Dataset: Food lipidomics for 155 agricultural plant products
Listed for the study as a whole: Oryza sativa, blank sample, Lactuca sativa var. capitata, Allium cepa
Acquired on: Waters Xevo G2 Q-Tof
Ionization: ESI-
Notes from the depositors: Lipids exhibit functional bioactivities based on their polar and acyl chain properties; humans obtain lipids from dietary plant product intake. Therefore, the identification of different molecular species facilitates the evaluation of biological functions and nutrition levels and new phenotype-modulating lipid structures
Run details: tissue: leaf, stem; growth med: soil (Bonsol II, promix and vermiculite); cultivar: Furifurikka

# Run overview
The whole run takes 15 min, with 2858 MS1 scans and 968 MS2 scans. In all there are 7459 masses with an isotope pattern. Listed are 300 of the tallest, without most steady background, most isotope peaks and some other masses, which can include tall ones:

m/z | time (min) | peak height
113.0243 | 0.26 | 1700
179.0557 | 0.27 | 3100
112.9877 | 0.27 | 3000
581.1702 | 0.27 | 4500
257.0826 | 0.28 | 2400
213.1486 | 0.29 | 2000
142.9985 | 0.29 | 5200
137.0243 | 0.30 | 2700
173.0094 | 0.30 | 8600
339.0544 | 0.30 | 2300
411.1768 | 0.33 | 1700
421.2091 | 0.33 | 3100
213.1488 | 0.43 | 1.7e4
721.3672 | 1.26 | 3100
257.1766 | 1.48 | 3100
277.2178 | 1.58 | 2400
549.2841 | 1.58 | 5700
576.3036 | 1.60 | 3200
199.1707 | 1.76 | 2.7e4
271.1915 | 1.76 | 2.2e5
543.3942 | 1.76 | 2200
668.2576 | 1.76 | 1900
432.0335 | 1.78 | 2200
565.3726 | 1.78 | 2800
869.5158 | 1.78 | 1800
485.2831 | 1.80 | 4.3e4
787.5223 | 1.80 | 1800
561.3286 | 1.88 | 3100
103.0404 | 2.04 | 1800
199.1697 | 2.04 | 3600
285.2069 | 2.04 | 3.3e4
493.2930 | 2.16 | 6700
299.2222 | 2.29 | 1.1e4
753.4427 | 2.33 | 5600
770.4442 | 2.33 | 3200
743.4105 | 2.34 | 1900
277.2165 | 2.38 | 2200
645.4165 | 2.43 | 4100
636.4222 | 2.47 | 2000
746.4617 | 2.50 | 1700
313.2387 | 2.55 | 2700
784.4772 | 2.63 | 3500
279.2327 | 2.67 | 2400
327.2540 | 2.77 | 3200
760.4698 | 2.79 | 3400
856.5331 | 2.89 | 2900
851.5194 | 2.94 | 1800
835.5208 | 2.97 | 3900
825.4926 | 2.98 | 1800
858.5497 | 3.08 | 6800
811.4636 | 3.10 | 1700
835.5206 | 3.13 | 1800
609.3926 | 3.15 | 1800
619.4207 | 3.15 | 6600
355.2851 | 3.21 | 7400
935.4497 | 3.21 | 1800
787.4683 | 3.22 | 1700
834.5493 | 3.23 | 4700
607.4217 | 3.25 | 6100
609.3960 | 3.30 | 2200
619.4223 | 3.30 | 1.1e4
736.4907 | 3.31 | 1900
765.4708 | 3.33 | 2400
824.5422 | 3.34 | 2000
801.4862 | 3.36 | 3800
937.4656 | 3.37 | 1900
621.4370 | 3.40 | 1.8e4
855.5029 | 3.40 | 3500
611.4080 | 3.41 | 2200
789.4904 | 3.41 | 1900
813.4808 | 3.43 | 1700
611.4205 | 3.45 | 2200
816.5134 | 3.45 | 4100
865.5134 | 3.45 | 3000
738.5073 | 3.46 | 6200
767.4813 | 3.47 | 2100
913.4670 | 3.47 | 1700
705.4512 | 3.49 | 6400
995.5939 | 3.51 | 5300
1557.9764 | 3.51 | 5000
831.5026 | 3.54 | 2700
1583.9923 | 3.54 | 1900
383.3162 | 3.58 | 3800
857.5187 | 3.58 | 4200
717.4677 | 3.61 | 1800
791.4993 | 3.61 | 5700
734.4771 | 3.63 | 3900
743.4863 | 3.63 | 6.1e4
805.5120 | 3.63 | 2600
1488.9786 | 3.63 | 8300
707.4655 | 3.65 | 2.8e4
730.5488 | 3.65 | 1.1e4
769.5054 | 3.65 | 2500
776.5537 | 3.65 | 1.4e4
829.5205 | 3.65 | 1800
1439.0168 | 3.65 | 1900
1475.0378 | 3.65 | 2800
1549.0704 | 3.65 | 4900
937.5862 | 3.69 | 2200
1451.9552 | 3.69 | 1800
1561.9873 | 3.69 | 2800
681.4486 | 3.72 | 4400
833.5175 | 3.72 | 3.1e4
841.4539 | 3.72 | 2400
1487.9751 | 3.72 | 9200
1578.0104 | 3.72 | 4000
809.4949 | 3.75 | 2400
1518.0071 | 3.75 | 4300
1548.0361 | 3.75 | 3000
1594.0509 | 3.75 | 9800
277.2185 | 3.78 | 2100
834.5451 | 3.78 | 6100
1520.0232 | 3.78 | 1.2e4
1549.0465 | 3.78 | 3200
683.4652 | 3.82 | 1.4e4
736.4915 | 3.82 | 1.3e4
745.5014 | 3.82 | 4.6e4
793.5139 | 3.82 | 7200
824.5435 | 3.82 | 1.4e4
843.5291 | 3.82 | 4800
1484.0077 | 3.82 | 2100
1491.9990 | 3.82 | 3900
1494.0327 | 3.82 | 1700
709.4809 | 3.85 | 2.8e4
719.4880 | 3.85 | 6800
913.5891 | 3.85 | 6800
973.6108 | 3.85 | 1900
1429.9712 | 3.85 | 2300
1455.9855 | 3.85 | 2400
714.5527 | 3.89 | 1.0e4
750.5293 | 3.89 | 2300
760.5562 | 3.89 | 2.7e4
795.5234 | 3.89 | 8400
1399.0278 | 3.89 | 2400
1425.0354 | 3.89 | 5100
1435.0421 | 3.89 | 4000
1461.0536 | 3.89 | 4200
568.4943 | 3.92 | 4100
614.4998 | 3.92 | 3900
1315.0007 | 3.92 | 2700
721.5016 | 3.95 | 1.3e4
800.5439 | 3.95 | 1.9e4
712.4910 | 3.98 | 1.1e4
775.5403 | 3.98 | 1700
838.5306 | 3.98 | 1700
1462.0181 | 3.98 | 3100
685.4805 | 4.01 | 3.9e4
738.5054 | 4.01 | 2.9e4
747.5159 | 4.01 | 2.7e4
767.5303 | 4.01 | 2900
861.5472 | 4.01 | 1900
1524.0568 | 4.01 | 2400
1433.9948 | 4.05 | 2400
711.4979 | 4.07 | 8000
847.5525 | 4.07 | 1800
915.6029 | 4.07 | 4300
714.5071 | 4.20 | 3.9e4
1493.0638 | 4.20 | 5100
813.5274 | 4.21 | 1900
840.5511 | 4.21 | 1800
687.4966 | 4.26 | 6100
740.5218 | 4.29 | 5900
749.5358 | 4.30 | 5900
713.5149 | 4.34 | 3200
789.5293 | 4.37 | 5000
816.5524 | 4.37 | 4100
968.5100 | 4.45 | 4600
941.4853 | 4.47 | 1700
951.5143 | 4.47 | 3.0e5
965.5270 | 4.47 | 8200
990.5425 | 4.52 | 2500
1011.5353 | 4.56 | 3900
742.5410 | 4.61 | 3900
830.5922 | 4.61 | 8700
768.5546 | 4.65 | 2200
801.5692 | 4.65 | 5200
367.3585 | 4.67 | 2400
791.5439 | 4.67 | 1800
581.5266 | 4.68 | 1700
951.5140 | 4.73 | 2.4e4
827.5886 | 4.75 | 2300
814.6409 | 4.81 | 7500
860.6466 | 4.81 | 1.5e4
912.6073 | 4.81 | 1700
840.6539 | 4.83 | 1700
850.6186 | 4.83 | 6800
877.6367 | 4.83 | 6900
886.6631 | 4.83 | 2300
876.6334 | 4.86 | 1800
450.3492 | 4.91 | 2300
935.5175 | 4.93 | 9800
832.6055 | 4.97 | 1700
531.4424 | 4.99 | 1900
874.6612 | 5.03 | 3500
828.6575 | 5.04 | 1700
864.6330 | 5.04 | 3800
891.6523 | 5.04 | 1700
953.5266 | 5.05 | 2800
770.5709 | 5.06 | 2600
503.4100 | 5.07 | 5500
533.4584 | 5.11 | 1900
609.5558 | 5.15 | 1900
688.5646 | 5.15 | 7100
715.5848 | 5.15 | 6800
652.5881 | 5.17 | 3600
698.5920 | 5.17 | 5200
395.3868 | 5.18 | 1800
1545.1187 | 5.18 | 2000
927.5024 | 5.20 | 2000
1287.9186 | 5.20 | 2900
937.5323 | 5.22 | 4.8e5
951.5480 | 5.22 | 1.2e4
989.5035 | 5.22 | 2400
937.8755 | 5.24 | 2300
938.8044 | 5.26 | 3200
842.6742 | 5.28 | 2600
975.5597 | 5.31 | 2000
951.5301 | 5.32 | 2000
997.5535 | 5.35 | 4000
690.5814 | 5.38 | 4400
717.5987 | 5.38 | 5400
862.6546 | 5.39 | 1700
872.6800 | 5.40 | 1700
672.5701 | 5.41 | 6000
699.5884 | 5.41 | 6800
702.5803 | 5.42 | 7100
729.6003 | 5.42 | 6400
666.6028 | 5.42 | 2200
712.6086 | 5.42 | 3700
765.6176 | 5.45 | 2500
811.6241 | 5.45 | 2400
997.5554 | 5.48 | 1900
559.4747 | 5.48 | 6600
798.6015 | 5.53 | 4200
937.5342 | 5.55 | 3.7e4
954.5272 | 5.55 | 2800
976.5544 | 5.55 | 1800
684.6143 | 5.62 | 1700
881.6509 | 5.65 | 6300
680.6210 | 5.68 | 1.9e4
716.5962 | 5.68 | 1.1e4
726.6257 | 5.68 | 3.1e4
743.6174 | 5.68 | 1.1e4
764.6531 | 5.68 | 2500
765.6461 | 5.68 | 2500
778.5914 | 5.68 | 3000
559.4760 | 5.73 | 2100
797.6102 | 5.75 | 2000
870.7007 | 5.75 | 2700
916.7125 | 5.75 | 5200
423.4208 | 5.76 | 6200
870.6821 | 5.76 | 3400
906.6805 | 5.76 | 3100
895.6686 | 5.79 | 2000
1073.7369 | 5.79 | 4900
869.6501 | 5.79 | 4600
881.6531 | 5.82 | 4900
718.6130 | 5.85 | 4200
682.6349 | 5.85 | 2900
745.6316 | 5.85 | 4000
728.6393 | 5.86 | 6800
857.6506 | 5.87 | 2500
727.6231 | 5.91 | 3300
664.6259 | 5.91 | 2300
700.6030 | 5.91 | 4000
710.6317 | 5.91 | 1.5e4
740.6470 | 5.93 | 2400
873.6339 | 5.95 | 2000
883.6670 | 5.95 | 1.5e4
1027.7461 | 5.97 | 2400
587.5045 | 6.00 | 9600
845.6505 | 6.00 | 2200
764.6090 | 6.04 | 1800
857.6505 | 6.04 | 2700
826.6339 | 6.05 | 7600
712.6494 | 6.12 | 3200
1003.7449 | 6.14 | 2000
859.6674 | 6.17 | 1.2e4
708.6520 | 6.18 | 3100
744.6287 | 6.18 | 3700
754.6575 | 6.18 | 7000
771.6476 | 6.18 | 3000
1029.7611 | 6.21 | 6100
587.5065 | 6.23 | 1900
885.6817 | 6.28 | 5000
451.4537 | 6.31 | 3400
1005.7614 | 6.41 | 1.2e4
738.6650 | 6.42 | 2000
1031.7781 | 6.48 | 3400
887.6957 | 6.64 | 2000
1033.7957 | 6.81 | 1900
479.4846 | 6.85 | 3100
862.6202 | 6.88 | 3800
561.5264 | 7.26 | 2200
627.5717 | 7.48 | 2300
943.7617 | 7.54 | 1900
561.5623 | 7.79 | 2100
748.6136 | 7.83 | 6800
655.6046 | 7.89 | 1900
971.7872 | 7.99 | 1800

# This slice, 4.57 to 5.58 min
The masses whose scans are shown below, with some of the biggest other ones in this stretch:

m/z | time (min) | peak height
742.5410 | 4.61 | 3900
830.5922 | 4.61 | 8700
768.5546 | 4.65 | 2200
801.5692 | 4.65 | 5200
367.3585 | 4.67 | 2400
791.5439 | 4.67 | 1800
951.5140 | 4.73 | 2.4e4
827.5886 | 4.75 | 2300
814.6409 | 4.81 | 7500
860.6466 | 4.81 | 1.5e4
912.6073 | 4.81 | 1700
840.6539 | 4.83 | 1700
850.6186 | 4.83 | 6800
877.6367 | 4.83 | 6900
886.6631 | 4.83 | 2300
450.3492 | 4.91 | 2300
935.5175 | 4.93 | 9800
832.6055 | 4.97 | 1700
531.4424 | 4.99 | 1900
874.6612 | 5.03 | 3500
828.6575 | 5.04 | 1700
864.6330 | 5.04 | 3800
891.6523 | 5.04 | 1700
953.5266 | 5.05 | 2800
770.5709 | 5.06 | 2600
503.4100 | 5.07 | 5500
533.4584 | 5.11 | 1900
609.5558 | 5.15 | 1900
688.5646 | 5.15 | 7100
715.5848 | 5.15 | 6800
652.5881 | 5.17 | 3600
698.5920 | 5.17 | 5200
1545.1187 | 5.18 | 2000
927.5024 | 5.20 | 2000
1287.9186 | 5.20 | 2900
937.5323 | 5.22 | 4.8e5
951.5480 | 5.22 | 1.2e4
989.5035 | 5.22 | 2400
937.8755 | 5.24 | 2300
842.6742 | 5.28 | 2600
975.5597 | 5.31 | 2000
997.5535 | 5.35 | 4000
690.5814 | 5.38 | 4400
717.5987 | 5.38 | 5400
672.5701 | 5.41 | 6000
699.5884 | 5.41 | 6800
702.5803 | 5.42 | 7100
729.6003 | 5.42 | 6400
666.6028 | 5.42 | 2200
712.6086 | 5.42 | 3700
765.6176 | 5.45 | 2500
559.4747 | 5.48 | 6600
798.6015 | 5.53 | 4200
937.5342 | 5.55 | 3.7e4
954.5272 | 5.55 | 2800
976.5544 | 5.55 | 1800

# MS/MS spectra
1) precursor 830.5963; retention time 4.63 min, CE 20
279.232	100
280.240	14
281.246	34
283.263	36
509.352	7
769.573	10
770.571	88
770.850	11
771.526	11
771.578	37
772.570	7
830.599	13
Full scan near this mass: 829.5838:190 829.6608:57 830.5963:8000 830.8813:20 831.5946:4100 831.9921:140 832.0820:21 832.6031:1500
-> Likely formula C44H84NO8P ([M+HCOO]-, ion C45H85NO10P-). Estimated probability 0.98. Class: Glycerophospholipids.
Fragment ions:
- 279.232 C18H31O2-
- 283.263 C18H35O2-
- 509.352 C29H49O7-
- 769.573 C44H82O8P- (loss of CH3NO2)
- 770.571 C43H81NO8P- (loss of C2H4O2)
- 771.578 C43H82NO8P-•
- 830.599 C45H85NO10P- (precursor)

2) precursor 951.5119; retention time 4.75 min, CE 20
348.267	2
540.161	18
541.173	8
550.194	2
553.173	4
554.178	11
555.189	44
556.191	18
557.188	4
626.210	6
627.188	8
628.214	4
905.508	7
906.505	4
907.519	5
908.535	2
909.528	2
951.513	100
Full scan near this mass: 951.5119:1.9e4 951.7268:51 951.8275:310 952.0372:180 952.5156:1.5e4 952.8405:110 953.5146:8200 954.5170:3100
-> Mass differences fit CO2 to 907.519, CH2O2 to 905.508.

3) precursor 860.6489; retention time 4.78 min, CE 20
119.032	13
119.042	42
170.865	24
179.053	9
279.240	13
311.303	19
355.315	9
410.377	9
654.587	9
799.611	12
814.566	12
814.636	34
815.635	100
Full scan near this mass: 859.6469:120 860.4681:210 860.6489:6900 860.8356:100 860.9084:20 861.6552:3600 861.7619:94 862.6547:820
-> Tentative composition C47H90NO12-. Some main peaks are unassigned, so the spectrum may be mixed.

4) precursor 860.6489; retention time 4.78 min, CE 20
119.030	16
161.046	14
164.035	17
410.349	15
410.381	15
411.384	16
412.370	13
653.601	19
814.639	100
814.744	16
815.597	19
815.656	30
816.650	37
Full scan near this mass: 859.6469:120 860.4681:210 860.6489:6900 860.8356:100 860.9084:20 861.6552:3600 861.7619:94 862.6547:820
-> Tentative composition C47H90NO12-. Estimated probability 0.80.
Fragment ions:
- 161.046 C6H9O5-
- 164.035 C8H6NO3-
- 410.381 C29H48N-
- 411.384 C26H51O3-
- 412.370 C29H48O-•
- 814.639 C46H88NO10- (loss of CH2O2)
- 816.650 C46H90NO10- (loss of CO2)

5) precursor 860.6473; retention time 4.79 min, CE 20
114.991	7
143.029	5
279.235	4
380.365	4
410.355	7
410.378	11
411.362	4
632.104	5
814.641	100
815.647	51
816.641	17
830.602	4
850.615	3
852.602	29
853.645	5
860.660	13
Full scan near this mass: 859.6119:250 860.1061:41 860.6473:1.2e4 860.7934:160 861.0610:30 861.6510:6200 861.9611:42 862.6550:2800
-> Tentative: HexCer 40:1;O4 (C46H89NO10, [M+HCOO]-). Class: hexosylceramide.
Fragment ions:
- 411.362 C29H47O-
- 814.641 C46H88NO10- (loss of CH2O2)

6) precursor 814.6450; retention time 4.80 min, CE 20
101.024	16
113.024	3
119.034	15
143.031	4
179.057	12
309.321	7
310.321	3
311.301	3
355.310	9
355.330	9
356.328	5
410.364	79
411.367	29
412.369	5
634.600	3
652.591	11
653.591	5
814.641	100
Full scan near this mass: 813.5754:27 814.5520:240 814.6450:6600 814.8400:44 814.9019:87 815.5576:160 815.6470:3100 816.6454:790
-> Elutes with scan 5, and together they fit one molecule, C46H89NO10, as [M+HCOO]- there and [M-H]- here. Tentatively the lipid HexCer 40:1;O4 (C46H89NO10, [M-H]-). Estimated probability 0.64.
Fragment ions:
- 101.024 C4H5O3-
- 119.034 C4H7O4-
- 179.057 C6H11O6-
- 410.364 C25H48NO3-
- 652.591 C40H78NO5-
- 653.591 C44H77O3-
- 814.641 C46H88NO10- (precursor)

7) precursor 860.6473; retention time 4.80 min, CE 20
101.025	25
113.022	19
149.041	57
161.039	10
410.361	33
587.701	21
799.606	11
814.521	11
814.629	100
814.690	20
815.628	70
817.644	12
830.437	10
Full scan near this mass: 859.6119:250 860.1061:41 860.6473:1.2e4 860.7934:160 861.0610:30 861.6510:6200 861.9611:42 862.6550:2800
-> Tentative composition C47H90NO12-. Estimated probability 0.88.
Fragment ions:
- 101.025 C4H5O3-
- 410.361 C25H48NO3-
- 815.628 C46H87O11- (loss of CH3NO)
- 817.644 C46H89O11- (loss of HNCO)

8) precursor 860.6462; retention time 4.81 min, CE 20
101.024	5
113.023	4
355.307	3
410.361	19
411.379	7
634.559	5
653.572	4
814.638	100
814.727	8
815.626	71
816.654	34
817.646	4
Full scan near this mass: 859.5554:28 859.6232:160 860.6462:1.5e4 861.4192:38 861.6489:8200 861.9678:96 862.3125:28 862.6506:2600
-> Composition C47H90NO12-; not identified further. This scan alone may not settle the call. Estimated probability 0.98.
Fragment ions:
- 101.024 C4H5O3-
- 410.361 C25H48NO3-
- 634.559 C36H76NO7-
- 814.638 C46H88NO10- (loss of CH2O2)
- 815.626 C46H87O11- (loss of CH3NO)
- 816.654 C46H90NO10- (loss of CO2)
- 817.646 C46H89O11- (loss of HNCO)

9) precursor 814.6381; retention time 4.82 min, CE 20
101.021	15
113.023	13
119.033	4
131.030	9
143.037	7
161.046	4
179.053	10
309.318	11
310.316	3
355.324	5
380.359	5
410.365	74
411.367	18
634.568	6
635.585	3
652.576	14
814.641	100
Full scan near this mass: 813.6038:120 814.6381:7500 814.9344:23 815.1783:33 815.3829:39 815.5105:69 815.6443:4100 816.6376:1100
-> Comes out with scan 5, and together they fit one molecule, C46H89NO10, as [M+HCOO]- there and [M-H]- here. Tentatively the lipid HexCer 40:1;O4 (C46H89NO10, [M-H]-). Estimated probability 0.63.
Fragment ions:
- 113.023 C5H5O3-
- 161.046 C6H9O5-
- 309.318 C21H41O-
- 410.365 C25H48NO3-
- 652.576 C44H76O3-•
- 814.641 C46H88NO10- (precursor)

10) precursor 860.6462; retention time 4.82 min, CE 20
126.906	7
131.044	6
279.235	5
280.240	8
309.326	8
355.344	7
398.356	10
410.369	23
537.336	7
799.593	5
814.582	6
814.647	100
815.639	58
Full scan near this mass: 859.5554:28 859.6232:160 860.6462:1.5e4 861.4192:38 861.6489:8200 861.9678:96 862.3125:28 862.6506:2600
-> Composition C47H90NO12-; not identified further.

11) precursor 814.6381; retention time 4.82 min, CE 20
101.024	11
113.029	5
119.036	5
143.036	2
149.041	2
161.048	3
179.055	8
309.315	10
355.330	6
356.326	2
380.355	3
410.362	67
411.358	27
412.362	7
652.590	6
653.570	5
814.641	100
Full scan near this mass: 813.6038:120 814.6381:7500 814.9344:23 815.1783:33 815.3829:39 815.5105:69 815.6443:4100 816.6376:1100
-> Comes out with scan 5, and together they fit one molecule, C46H89NO10, as [M+HCOO]- there and [M-H]- here. Tentatively the lipid HexCer 40:1;O4 (C46H89NO10, [M-H]-). Estimated probability 0.60.
Fragment ions:
- 101.024 C4H5O3-
- 119.036 C4H7O4-
- 179.055 C6H11O6-
- 309.315 C21H41O-
- 380.355 C24H46NO2-
- 410.362 C25H48NO3-
- 652.590 C40H78NO5-
- 653.570 C40H77O6-
- 814.641 C46H88NO10- (precursor)

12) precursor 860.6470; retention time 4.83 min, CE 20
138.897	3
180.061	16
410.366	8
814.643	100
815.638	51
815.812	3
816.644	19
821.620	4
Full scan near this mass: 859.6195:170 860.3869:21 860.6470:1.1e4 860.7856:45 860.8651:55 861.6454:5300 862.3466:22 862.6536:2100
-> Tentative composition C47H90NO12-. This scan alone may not settle the call. Estimated probability 0.86.
Fragment ions:
- 410.366 C25H48NO3-
- 814.643 C46H88NO10- (loss of CH2O2)

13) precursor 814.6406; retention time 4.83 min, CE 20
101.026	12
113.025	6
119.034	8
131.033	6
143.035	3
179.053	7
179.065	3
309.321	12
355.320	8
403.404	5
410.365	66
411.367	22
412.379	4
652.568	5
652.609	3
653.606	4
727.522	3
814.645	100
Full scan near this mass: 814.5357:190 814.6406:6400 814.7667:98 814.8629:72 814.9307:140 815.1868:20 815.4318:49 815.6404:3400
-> Elutes with scan 5, and together they fit one molecule, C46H89NO10, as [M+HCOO]- there and [M-H]- here. Tentatively the lipid HexCer 40:1;O4 (C46H89NO10, [M-H]-). Estimated probability 0.63.
Fragment ions:
- 113.025 C5H5O3-
- 119.034 C4H7O4-
- 143.035 C6H7O4-
- 355.320 C22H43O3-
- 410.365 C25H48NO3-
- 412.379 C25H50NO3-
- 652.568 C43H74NO3-
- 653.606 C41H81O5-
- 814.645 C46H88NO10- (precursor)

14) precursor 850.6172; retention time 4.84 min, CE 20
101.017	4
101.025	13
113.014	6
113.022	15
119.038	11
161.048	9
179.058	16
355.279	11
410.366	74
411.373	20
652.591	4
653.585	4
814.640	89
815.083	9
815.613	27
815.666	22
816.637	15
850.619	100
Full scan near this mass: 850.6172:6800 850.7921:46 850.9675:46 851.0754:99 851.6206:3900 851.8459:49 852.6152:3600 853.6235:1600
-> Appears at about the same time as scan 5, and the two masses fit one molecule, C46H89NO10, as [M+HCOO]- there and [M+Cl]- here. [M+Cl]- of HexCer 40:1;O4, C46H89NO10. This scan alone may not settle the call. Estimated probability 0.91.
Fragment ions:
- 101.017 C5H6Cl-
- 101.025 C4H5O3-
- 119.038 C7H5NO-•
- 161.048 C9H7NO2-•
- 179.058 C9H9NO3-•
- 355.279 C22H40ClO-
- 410.366 C25H48NO3-
- 411.373 C27H52Cl-
- 652.591 C40H78NO5-
- 653.585 C44H77O3-
- 814.640 C46H88NO10- (loss of HCl)
- 850.619 C46H89ClNO10- (precursor)

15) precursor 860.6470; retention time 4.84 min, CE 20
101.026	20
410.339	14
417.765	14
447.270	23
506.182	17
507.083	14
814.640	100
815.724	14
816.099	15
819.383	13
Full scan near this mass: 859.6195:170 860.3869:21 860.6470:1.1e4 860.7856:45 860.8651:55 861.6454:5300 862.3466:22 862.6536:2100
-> Comes out with scan 14, and the two masses fit one molecule, C46H89NO10, as [M+Cl]- there and [M+HCOO]- here. So this ion is probably C47H90NO12-.
Fragment ions:
- 447.270 C33H35O-
- 814.640 C46H88NO10- (loss of CH2O2)

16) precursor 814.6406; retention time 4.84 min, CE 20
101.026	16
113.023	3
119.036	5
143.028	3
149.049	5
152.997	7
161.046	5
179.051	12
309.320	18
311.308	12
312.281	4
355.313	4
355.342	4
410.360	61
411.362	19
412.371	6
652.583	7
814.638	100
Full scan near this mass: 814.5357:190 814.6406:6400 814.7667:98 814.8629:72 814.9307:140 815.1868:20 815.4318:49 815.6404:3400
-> Elutes with scan 14, and the two masses fit one molecule, C46H89NO10, as [M+Cl]- there and [M-H]- here. Tentatively the lipid HexCer 40:1;O4 (C46H89NO10, [M-H]-). Estimated probability 0.63.
Fragment ions:
- 119.036 C4H7O4-
- 161.046 C6H9O5-
- 179.051 C13H7O-
- 410.360 C25H48NO3-
- 652.583 C40H78NO5-
- 814.638 C46H88NO10- (precursor)

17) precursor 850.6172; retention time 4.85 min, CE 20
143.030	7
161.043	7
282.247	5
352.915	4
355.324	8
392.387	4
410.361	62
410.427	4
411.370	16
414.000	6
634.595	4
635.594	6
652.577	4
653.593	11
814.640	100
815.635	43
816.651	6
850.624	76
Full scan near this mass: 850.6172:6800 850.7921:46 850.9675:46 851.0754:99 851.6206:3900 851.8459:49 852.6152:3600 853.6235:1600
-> Comes out with scan 5, and together they fit one molecule, C46H89NO10, as [M+HCOO]- there and [M+Cl]- here. That would make the ion C46H89ClNO10-.
Fragment ions:
- 392.387 C26H50NO-
- 410.361 C25H48NO3-
- 652.577 C41H79ClNO2-
- 814.640 C46H88NO10- (loss of HCl)
- 850.624 C46H89ClNO10- (precursor)

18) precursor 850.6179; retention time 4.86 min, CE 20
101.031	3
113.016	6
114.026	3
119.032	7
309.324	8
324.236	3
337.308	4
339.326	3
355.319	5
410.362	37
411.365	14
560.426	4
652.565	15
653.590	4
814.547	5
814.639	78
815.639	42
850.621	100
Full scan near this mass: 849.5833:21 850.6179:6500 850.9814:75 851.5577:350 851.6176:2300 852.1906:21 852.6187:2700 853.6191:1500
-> Appears at about the same time as scan 5, and the two masses fit one molecule, C46H89NO10, as [M+HCOO]- there and [M+Cl]- here. [M+Cl]- of HexCer 40:1;O4, C46H89NO10. This scan alone may not settle the call. Estimated probability 0.91.
Fragment ions:
- 113.016 C6H6Cl-
- 355.319 C22H43O3-
- 410.362 C25H48NO3-
- 652.565 C43H74NO3-
- 653.590 C44H77O3-
- 814.639 C46H88NO10- (loss of HCl)
- 850.621 C46H89ClNO10- (precursor)

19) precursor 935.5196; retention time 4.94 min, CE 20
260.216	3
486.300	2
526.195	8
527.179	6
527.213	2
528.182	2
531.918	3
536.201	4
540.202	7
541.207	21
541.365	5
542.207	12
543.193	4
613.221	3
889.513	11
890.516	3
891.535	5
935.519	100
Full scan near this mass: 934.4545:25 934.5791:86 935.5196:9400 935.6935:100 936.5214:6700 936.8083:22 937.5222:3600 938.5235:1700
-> Mass differences fit CO2 to 891.535, CH2O2 to 889.513.

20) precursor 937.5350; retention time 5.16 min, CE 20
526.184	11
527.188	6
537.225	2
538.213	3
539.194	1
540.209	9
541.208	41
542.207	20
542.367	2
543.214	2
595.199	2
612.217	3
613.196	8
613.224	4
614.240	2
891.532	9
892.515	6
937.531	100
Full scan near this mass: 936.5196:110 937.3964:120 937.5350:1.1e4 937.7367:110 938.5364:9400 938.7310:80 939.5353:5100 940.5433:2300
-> Mass differences fit CH3NO to 892.515, CH2O2 to 891.532.

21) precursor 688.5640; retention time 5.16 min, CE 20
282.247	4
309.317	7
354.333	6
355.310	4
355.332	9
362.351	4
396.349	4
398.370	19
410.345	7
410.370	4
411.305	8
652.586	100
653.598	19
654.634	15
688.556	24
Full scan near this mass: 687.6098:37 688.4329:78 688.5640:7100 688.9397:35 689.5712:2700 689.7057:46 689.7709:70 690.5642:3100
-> Likely the lipid Cer 40:1;O4 (C40H79NO5, [M+Cl]-). This ion alone may not settle the call. Estimated probability 0.84.
Fragment ions:
- 309.317 C21H41O-
- 652.586 C40H78NO5- (loss of HCl)

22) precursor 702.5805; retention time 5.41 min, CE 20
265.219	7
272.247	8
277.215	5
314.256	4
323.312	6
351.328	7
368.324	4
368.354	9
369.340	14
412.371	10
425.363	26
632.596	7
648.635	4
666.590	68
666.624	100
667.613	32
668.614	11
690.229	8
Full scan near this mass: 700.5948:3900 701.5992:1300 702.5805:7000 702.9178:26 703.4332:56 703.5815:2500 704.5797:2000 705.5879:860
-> Composition C41H81ClNO5-; not identified further. This ion alone may not settle the call. Some main peaks are unassigned, so the spectrum may be mixed.

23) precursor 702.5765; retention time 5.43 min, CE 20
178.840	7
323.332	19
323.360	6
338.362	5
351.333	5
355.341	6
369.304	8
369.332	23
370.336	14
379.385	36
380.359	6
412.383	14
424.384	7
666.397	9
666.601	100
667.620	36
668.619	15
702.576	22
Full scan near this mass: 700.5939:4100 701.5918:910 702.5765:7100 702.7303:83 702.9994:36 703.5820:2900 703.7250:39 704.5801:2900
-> Tentatively the lipid Cer 41:1;O4 (C41H81NO5, [M+Cl]-). This ion alone may not settle the call. Estimated probability 0.66.
Fragment ions:
- 323.332 C22H43O-
- 369.332 C24H46Cl-
- 666.601 C41H80NO5- (loss of HCl)
- 702.576 C41H81ClNO5- (precursor)

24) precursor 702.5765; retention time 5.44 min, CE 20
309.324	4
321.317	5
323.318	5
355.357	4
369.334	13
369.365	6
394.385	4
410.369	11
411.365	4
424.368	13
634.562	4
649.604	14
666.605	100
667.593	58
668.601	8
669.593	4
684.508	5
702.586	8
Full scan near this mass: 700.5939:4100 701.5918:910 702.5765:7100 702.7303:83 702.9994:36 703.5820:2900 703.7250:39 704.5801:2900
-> Tentatively the lipid Cer 41:1;O4 (C41H81NO5, [M+Cl]-). This ion alone may not settle the call. Estimated probability 0.67.
Fragment ions:
- 321.317 C22H41O-
- 355.357 C23H47O2-
- 666.605 C41H80NO5- (loss of HCl)
- 702.586 C41H81ClNO5- (precursor)

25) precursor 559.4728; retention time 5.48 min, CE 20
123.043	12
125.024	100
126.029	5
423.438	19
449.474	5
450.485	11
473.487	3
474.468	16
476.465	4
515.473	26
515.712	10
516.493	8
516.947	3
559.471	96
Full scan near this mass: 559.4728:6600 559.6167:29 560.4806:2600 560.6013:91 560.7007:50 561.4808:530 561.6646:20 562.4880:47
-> Tentative composition C36H63O4-. Estimated probability 0.66.
Fragment ions:
- 125.024 C6H5O3-
- 559.471 C36H63O4- (precursor)

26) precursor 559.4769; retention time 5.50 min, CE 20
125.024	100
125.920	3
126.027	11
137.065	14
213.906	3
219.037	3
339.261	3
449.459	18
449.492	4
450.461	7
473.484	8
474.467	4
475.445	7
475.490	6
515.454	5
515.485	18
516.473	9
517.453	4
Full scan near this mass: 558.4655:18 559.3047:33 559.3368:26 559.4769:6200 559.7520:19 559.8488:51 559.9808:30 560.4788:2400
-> Likely formula C36H64O4 ([M-H]-, ion C36H63O4-). This scan alone may not settle the call. Estimated probability 0.86.
Fragment ions:
- 125.024 C6H5O3-
- 475.490 C33H63O- (loss of C3O3)
- 515.485 C35H63O2- (loss of CO2)
Ranked candidates for C36H64O4 [M-H]-:
- CCCCCCCCCCCCCCCCCCCCCCCCCCCCCC(=O)c1c(O)cc(O)cc1O (in silico): 15%
- not listed: 85%

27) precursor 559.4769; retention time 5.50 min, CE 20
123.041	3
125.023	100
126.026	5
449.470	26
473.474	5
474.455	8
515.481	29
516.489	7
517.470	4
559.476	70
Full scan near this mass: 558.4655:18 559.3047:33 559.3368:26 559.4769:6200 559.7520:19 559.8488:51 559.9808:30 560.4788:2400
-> Composition C36H63O4-; not identified further. This scan alone may not settle the call.

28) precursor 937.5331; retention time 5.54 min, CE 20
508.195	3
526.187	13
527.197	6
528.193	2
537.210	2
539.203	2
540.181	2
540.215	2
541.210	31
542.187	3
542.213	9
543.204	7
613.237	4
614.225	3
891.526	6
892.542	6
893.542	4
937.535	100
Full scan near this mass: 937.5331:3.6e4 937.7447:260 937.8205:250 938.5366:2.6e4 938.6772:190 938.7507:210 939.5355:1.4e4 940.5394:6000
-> Mass differences fit CO2 to 893.542, CH2O2 to 891.526.

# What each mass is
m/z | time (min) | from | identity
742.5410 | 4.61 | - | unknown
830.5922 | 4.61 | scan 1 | probably C44H84NO8P [M+HCOO]-
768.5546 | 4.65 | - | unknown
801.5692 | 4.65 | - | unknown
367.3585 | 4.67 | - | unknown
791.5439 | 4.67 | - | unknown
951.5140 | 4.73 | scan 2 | unknown
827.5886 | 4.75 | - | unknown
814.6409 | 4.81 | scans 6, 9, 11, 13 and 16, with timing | probably [M-H]- of the molecule that gives 850.6186 (likely HexCer 40:1;O4)
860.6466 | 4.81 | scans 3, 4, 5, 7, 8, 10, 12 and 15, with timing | probably [M+HCOO]- of the molecule that gives 850.6186 (likely HexCer 40:1;O4)
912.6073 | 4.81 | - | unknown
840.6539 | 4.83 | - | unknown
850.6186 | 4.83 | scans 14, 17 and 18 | likely HexCer 40:1;O4, C46H89NO10 [M+Cl]-
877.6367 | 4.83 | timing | probably [M+NO3]- of the molecule that gives 850.6186 (likely HexCer 40:1;O4)
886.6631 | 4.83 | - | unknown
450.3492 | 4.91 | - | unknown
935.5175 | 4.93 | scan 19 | unknown
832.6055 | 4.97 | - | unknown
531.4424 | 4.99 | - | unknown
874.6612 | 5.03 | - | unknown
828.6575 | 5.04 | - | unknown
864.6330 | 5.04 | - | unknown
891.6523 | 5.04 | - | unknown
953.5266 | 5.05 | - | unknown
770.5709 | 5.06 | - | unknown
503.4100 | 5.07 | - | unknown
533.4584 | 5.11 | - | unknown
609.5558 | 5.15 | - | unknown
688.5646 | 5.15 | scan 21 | likely Cer 40:1;O4, C40H79NO5 [M+Cl]-
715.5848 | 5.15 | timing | probably [M+NO3]- of the molecule that gives 688.5646 (likely Cer 40:1;O4)
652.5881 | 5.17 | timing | probably [M-H]- of the molecule that gives 688.5646 (likely Cer 40:1;O4)
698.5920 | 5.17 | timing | probably [M+HCOO]- of the molecule that gives 688.5646 (likely Cer 40:1;O4)
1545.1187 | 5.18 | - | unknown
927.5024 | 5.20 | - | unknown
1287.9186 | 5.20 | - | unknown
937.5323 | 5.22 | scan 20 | unknown
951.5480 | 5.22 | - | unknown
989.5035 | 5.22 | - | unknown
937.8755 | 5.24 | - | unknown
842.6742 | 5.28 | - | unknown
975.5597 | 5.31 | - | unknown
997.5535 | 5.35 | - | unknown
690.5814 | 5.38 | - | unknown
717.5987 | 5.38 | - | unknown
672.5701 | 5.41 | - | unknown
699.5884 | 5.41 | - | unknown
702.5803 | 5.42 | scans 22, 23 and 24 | tentatively Cer 41:1;O4, C41H81NO5 [M+Cl]-
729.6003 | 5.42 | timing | probably [M+NO3]- of the molecule that gives 702.5803 (tentatively Cer 41:1;O4)
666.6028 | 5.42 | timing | probably [M-H]- of the molecule that gives 702.5803 (tentatively Cer 41:1;O4)
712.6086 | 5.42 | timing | probably [M+HCOO]- of the molecule that gives 702.5803 (tentatively Cer 41:1;O4)
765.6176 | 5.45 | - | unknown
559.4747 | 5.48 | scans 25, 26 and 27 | probably C36H64O4 [M-H]-
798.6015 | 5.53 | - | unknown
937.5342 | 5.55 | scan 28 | unknown
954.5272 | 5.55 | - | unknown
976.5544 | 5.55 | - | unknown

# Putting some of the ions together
- At 4.83 min, 4 masses probably come from one molecule, likely HexCer 40:1;O4 (C46H89NO10): 850.6186 [M+Cl]-, 814.6409 [M-H]-, 860.6466 [M+HCOO]- and 877.6367 [M+NO3]-.
- At 5.15 min, 4 masses probably come from one molecule, likely Cer 40:1;O4 (C40H79NO5): 688.5646 [M+Cl]-, 652.5881 [M-H]-, 698.5920 [M+HCOO]- and 715.5848 [M+NO3]-.
- At 5.42 min, 4 masses probably come from one molecule, tentatively Cer 41:1;O4 (C41H81NO5): 702.5803 [M+Cl]-, 666.6028 [M-H]-, 712.6086 [M+HCOO]- and 729.6003 [M+NO3]-.